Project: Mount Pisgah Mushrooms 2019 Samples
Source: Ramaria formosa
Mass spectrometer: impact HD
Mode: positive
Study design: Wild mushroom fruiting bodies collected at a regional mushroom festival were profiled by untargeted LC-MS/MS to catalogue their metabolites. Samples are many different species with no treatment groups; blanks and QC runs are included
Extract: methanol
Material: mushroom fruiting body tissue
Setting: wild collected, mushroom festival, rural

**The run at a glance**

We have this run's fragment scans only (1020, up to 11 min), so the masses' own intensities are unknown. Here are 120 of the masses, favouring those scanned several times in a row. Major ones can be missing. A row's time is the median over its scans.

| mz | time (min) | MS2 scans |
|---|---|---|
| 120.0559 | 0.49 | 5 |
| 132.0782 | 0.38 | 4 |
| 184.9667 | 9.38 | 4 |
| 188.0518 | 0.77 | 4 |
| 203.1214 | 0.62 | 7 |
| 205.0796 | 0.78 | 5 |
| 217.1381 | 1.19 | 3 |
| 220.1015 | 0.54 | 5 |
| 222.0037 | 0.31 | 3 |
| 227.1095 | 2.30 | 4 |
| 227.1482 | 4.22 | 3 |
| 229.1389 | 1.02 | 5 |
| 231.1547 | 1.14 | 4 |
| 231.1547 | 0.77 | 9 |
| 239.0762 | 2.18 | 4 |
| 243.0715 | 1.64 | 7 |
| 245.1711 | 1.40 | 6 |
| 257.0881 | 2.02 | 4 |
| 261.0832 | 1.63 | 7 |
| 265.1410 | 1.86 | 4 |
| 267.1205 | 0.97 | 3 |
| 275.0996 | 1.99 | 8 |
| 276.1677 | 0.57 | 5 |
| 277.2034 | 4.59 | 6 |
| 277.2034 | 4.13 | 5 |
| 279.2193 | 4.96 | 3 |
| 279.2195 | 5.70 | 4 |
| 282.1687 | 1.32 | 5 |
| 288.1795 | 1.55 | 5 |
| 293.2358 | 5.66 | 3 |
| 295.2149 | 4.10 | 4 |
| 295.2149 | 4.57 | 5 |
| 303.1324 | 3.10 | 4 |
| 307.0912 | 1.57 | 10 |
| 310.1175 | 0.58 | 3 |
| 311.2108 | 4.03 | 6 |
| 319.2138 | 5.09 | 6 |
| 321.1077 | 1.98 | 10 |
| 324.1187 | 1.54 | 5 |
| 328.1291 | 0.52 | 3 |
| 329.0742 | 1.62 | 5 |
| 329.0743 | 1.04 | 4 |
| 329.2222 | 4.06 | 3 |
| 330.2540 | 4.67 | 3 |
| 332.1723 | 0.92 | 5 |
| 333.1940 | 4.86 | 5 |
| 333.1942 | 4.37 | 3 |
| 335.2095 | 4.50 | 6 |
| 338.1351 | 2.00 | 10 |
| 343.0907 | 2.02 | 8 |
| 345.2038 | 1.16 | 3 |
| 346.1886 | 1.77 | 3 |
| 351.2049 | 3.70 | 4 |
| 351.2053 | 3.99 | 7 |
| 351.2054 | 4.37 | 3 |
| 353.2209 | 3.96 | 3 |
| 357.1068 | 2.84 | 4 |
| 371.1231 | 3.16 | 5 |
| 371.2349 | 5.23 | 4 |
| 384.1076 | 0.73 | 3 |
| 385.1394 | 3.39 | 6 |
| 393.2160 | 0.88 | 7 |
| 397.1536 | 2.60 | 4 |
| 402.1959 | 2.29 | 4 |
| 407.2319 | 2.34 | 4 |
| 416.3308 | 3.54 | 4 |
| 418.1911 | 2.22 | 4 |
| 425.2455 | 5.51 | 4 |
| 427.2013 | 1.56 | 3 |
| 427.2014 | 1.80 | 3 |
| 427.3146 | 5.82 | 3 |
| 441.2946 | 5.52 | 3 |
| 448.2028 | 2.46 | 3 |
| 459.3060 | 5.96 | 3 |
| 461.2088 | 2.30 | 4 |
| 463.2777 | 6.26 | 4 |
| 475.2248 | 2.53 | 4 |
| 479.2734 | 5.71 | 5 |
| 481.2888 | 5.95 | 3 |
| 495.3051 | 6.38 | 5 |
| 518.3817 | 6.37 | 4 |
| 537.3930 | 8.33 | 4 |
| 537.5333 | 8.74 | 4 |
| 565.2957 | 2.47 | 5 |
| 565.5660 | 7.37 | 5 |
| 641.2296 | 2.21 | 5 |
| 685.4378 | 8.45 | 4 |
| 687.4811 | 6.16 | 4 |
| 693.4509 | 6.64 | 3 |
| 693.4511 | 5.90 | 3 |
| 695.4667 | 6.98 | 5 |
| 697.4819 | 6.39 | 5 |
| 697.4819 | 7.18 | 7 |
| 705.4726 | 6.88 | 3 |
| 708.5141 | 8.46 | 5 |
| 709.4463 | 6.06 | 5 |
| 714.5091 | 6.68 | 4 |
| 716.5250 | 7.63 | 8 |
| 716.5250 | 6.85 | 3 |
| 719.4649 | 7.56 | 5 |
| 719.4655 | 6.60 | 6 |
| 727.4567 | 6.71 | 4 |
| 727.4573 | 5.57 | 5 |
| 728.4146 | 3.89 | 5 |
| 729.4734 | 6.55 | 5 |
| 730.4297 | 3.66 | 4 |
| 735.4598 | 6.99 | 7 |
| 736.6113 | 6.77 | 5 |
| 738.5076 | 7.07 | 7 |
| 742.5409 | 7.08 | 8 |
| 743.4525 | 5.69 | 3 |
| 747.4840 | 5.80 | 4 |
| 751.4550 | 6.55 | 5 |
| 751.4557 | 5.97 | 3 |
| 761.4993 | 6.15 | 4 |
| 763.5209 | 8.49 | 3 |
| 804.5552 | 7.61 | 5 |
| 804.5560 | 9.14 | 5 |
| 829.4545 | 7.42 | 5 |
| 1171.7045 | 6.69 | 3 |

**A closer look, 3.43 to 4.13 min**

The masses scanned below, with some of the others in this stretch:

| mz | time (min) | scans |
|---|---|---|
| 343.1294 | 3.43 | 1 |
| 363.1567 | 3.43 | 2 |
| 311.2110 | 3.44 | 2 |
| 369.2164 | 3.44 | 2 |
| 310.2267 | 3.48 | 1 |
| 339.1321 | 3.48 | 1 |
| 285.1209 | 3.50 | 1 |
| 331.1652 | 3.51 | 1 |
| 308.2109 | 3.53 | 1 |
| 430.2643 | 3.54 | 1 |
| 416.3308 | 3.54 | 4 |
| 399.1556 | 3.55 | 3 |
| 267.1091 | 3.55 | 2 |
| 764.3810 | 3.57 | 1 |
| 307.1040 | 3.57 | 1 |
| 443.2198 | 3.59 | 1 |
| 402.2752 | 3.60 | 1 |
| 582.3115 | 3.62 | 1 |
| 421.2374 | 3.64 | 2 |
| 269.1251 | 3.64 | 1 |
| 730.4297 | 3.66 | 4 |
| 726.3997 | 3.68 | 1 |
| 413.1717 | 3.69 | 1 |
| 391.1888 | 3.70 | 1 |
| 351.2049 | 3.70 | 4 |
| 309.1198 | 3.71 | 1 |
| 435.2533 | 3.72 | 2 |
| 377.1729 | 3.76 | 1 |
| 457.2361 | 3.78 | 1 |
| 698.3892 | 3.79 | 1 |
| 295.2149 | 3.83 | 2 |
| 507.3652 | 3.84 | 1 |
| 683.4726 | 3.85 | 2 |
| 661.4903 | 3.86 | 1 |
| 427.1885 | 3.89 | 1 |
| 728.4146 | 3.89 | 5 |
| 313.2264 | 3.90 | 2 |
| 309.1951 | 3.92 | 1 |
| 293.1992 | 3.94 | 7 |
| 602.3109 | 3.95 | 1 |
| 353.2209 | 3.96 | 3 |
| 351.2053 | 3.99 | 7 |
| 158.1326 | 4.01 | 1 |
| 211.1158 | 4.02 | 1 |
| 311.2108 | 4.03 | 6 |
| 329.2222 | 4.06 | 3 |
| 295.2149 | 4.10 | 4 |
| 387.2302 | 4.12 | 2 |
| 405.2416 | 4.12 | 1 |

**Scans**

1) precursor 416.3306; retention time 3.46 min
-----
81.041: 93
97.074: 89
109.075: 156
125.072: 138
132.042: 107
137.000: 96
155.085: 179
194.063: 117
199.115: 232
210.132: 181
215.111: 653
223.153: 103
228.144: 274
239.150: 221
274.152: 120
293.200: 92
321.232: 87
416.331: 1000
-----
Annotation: Low-mass fragments fit 155.085 C12H11+, 125.072 C6H9N2O+, 109.075 C6H9N2+. No formula scored well. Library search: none.

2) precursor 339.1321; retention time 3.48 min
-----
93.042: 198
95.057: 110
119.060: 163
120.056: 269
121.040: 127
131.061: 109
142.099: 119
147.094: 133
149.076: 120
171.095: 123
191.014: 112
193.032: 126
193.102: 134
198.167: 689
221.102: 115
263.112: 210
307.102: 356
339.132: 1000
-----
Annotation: Low-mass fragments fit 119.060 C7H7N2+. No formula scored well. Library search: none.

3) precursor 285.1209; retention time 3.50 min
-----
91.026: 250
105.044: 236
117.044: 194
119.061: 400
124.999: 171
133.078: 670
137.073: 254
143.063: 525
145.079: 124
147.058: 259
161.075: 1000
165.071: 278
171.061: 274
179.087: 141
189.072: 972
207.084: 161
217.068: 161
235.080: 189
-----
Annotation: The ion at 143.063 would be the monomer if this is a proton-bound dimer. Low-mass fragments fit 119.061 C7H7N2+, 117.044 C7H5N2+. No formula scored well. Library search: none.

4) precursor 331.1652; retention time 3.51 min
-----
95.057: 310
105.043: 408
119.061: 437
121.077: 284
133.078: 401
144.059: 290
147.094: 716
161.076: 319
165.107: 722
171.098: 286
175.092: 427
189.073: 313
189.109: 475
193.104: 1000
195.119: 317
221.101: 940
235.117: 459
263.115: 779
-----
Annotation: Low-mass fragments fit 119.061 C7H7N2+. No formula scored well. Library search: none.

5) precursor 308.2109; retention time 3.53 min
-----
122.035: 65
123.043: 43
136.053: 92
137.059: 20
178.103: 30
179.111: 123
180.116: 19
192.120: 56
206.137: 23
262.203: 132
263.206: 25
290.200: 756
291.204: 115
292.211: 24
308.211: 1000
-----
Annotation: Neutral losses: H2O to 290.200. Ranked ion formulas (unconfirmed): C13H31N3O3P+ 0.09. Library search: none.

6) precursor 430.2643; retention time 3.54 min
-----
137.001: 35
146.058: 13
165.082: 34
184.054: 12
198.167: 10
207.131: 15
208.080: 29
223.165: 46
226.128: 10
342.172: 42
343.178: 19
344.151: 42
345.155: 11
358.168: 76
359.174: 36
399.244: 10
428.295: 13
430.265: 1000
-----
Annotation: No formula scored well. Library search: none.

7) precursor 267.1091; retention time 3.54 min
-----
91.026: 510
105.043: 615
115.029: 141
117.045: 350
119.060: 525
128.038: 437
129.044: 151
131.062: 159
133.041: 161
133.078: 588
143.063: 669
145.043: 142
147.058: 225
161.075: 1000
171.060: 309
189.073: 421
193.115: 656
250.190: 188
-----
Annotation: Low-mass fragments fit 119.060 C7H7N2+, 117.045 C7H5N2+. No formula scored well. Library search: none.

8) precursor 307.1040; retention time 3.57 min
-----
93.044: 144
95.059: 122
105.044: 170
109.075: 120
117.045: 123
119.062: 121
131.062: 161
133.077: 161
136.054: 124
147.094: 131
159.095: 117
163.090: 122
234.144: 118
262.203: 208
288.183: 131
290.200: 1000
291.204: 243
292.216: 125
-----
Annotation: No formula scored well. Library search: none.

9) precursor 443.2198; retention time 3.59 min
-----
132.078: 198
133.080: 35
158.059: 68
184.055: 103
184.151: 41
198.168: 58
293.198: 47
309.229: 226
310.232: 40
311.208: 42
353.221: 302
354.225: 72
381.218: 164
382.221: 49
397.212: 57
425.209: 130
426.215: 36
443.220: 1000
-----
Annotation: Neutral losses: H2O to 425.209, CH2O2 to 397.212. Ranked ion formulas (unconfirmed): C19H36N2NaO6S+ 0.12. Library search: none.

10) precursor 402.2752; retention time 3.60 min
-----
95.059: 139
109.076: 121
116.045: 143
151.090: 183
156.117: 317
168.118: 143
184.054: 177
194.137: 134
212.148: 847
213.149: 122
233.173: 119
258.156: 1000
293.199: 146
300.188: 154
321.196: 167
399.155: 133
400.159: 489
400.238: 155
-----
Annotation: Low-mass fragments fit 109.076 C6H9N2+. No formula scored well. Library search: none.

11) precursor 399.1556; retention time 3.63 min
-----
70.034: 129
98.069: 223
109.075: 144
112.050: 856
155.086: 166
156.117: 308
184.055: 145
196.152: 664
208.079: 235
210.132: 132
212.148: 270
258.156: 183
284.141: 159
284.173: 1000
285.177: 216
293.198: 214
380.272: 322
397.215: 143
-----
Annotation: Tentative composition C21H23N2O6+. This scan alone may not settle the call. Much of the strong signal is not assigned to this ion.

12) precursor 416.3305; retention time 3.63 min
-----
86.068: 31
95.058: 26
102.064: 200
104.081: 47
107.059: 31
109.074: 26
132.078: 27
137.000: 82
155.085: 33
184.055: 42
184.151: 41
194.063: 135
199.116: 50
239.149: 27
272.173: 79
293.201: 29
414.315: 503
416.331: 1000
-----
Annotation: Low-mass fragments fit 155.085 C12H11+, 104.081 C3H10N3O+. No formula scored well. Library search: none.

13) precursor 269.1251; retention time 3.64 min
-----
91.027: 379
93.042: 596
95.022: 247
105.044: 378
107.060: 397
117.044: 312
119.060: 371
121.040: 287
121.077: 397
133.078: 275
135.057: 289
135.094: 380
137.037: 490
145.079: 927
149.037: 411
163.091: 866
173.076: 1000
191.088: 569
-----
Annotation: Tentative composition C11H17N4O4+. Much of the strong signal is not assigned to this ion.

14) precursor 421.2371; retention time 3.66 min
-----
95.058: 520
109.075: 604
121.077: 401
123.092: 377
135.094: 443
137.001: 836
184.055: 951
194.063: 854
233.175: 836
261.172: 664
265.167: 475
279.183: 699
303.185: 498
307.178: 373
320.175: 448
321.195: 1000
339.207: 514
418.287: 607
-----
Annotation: Low-mass fragments fit 123.092 C7H11N2+, 109.075 C6H9N2+. No formula scored well. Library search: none.

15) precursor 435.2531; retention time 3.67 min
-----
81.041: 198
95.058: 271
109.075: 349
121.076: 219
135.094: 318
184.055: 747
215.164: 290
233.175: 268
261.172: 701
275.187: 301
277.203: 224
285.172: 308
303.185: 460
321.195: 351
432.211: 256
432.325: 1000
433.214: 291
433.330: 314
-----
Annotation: Low-mass fragments fit 121.076 C7H9N2+. No formula scored well. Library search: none.

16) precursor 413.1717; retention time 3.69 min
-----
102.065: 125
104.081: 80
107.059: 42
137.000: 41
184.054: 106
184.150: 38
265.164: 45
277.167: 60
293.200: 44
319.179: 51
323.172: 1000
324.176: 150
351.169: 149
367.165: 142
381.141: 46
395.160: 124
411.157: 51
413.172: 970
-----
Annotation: Tentative composition C22H25N2O6+.

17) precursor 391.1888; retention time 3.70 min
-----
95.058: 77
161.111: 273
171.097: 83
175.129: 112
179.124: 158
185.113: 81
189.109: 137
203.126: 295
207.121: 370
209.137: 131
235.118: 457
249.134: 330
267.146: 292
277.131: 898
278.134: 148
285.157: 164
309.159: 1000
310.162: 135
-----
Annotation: Tentative composition C21H23N6O2+.

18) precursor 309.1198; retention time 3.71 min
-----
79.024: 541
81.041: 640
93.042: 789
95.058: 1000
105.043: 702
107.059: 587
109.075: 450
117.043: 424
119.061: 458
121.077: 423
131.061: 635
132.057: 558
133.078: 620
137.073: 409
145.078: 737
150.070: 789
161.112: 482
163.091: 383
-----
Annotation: Low-mass fragments fit 119.061 C7H7N2+, 109.075 C6H9N2+. No formula scored well. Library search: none.

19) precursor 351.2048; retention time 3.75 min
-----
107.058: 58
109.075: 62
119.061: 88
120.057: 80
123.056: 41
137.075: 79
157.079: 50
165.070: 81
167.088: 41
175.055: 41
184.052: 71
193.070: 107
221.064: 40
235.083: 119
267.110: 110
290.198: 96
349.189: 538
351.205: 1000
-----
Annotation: Low-mass fragments fit 109.075 C6H9N2+. No formula scored well. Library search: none.

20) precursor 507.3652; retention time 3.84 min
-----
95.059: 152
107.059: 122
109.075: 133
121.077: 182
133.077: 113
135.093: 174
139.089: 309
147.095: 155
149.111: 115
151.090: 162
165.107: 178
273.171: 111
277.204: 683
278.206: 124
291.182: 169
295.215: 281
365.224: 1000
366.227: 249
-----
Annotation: No formula scored well. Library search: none.

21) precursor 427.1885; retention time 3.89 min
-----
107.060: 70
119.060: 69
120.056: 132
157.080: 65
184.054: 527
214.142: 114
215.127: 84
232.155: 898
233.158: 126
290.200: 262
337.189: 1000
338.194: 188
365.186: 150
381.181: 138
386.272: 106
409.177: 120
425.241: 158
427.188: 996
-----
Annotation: Tentative composition C23H27N2O6+. This scan alone may not settle the call.

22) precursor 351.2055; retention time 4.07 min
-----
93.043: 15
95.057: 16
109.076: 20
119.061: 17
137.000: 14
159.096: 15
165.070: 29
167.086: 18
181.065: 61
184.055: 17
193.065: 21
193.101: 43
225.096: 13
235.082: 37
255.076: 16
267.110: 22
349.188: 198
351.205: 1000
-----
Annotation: Low-mass fragments fit 119.061 C7H7N2+, 109.076 C6H9N2+. No formula scored well. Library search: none.

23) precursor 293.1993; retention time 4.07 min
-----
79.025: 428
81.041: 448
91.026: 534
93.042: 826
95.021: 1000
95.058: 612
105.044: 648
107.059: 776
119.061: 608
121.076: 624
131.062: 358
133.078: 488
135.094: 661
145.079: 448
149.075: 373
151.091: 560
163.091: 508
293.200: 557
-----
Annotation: Low-mass fragments fit 121.076 C7H9N2+, 119.061 C7H7N2+, 105.044 C6H5N2+. No formula scored well. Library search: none.

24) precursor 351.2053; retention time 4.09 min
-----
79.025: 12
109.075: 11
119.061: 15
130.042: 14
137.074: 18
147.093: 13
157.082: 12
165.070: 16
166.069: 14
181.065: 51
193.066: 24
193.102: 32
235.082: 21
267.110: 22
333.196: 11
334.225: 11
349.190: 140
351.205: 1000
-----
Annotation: No formula scored well. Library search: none.

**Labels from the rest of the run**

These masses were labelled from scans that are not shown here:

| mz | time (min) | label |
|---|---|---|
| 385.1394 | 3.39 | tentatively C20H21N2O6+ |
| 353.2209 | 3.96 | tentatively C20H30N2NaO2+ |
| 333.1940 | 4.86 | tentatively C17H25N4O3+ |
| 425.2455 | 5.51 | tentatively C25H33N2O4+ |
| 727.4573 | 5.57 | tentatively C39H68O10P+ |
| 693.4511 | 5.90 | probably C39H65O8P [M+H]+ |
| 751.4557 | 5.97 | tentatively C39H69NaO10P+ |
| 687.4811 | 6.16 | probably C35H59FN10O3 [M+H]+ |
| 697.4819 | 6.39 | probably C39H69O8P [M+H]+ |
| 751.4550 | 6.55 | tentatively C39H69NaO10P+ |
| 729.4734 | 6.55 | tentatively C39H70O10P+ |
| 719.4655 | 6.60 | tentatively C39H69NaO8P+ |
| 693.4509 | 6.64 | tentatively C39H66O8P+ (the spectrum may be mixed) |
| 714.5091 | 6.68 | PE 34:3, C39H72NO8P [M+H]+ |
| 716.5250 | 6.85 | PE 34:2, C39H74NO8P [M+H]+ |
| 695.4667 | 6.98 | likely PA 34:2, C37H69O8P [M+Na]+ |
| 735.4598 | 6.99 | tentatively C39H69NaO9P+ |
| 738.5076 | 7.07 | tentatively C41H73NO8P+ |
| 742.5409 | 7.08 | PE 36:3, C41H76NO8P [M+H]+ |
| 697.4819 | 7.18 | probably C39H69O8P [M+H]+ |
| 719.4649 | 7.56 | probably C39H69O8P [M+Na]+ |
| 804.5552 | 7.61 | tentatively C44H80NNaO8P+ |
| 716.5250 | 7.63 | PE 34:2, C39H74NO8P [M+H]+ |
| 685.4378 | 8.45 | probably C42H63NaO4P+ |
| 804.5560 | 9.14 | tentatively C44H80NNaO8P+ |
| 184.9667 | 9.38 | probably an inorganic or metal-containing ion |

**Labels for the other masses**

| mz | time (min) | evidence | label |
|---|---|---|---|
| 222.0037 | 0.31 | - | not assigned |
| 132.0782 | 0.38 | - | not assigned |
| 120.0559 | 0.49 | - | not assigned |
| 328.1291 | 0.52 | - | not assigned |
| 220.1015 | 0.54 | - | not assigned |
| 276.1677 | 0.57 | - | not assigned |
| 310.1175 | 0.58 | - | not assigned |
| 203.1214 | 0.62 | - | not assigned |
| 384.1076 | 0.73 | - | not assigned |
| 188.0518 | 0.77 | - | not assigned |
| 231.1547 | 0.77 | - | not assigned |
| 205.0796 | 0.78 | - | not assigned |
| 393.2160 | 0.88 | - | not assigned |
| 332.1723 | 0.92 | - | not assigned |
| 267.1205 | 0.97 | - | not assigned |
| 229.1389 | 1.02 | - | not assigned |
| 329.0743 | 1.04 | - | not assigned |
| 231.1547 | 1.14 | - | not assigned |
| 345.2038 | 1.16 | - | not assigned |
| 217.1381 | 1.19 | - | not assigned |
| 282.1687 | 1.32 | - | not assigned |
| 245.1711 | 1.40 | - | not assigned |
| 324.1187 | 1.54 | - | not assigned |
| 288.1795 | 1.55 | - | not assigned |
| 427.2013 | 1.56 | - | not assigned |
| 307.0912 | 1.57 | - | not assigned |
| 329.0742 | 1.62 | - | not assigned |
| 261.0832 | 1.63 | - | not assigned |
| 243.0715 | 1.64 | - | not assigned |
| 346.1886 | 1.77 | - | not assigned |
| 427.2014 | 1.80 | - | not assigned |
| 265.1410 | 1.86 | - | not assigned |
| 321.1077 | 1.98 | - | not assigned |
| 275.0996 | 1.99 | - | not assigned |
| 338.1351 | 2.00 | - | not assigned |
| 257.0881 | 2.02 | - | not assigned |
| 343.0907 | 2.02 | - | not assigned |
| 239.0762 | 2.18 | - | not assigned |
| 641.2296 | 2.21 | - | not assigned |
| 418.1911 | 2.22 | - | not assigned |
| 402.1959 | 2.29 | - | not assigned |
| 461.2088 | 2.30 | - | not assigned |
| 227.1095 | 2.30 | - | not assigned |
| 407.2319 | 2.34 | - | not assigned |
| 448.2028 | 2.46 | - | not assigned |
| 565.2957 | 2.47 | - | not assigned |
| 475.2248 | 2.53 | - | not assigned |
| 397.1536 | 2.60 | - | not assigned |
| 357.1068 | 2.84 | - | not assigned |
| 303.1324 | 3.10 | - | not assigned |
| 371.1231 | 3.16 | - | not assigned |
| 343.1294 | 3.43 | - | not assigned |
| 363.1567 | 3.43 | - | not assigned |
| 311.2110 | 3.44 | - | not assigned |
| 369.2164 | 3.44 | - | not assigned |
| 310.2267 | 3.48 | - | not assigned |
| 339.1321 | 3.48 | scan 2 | not assigned |
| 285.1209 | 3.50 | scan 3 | not assigned |
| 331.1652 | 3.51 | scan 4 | not assigned |
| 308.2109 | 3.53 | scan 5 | not assigned |
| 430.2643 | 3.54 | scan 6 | not assigned |
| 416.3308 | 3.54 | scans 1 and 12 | not assigned |
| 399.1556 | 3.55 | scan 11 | tentatively C21H23N2O6+ (the spectrum may be mixed) |
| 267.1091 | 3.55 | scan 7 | not assigned |
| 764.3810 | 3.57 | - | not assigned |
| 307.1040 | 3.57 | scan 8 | not assigned |
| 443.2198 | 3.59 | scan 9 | not assigned |
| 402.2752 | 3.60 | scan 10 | not assigned |
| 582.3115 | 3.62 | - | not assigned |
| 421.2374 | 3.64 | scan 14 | not assigned |
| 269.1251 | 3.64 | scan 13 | tentatively C11H17N4O4+ (the spectrum may be mixed) |
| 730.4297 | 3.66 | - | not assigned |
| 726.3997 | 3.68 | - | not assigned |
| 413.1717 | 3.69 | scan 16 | tentatively C22H25N2O6+ |
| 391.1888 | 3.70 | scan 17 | tentatively C21H23N6O2+ |
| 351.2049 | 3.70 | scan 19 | not assigned |
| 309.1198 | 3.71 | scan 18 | not assigned |
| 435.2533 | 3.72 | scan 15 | not assigned |
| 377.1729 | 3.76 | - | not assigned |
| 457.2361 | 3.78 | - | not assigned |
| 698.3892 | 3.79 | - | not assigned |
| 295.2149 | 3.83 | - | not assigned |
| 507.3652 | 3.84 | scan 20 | not assigned |
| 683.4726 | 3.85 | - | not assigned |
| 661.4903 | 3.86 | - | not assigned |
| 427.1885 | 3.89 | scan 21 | tentatively C23H27N2O6+ |
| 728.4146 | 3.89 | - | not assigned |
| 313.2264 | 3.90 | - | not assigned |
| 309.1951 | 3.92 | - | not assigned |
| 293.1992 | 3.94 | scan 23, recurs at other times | not assigned (perhaps background, or a peak's tail) |
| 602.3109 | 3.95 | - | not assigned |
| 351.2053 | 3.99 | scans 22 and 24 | not assigned |
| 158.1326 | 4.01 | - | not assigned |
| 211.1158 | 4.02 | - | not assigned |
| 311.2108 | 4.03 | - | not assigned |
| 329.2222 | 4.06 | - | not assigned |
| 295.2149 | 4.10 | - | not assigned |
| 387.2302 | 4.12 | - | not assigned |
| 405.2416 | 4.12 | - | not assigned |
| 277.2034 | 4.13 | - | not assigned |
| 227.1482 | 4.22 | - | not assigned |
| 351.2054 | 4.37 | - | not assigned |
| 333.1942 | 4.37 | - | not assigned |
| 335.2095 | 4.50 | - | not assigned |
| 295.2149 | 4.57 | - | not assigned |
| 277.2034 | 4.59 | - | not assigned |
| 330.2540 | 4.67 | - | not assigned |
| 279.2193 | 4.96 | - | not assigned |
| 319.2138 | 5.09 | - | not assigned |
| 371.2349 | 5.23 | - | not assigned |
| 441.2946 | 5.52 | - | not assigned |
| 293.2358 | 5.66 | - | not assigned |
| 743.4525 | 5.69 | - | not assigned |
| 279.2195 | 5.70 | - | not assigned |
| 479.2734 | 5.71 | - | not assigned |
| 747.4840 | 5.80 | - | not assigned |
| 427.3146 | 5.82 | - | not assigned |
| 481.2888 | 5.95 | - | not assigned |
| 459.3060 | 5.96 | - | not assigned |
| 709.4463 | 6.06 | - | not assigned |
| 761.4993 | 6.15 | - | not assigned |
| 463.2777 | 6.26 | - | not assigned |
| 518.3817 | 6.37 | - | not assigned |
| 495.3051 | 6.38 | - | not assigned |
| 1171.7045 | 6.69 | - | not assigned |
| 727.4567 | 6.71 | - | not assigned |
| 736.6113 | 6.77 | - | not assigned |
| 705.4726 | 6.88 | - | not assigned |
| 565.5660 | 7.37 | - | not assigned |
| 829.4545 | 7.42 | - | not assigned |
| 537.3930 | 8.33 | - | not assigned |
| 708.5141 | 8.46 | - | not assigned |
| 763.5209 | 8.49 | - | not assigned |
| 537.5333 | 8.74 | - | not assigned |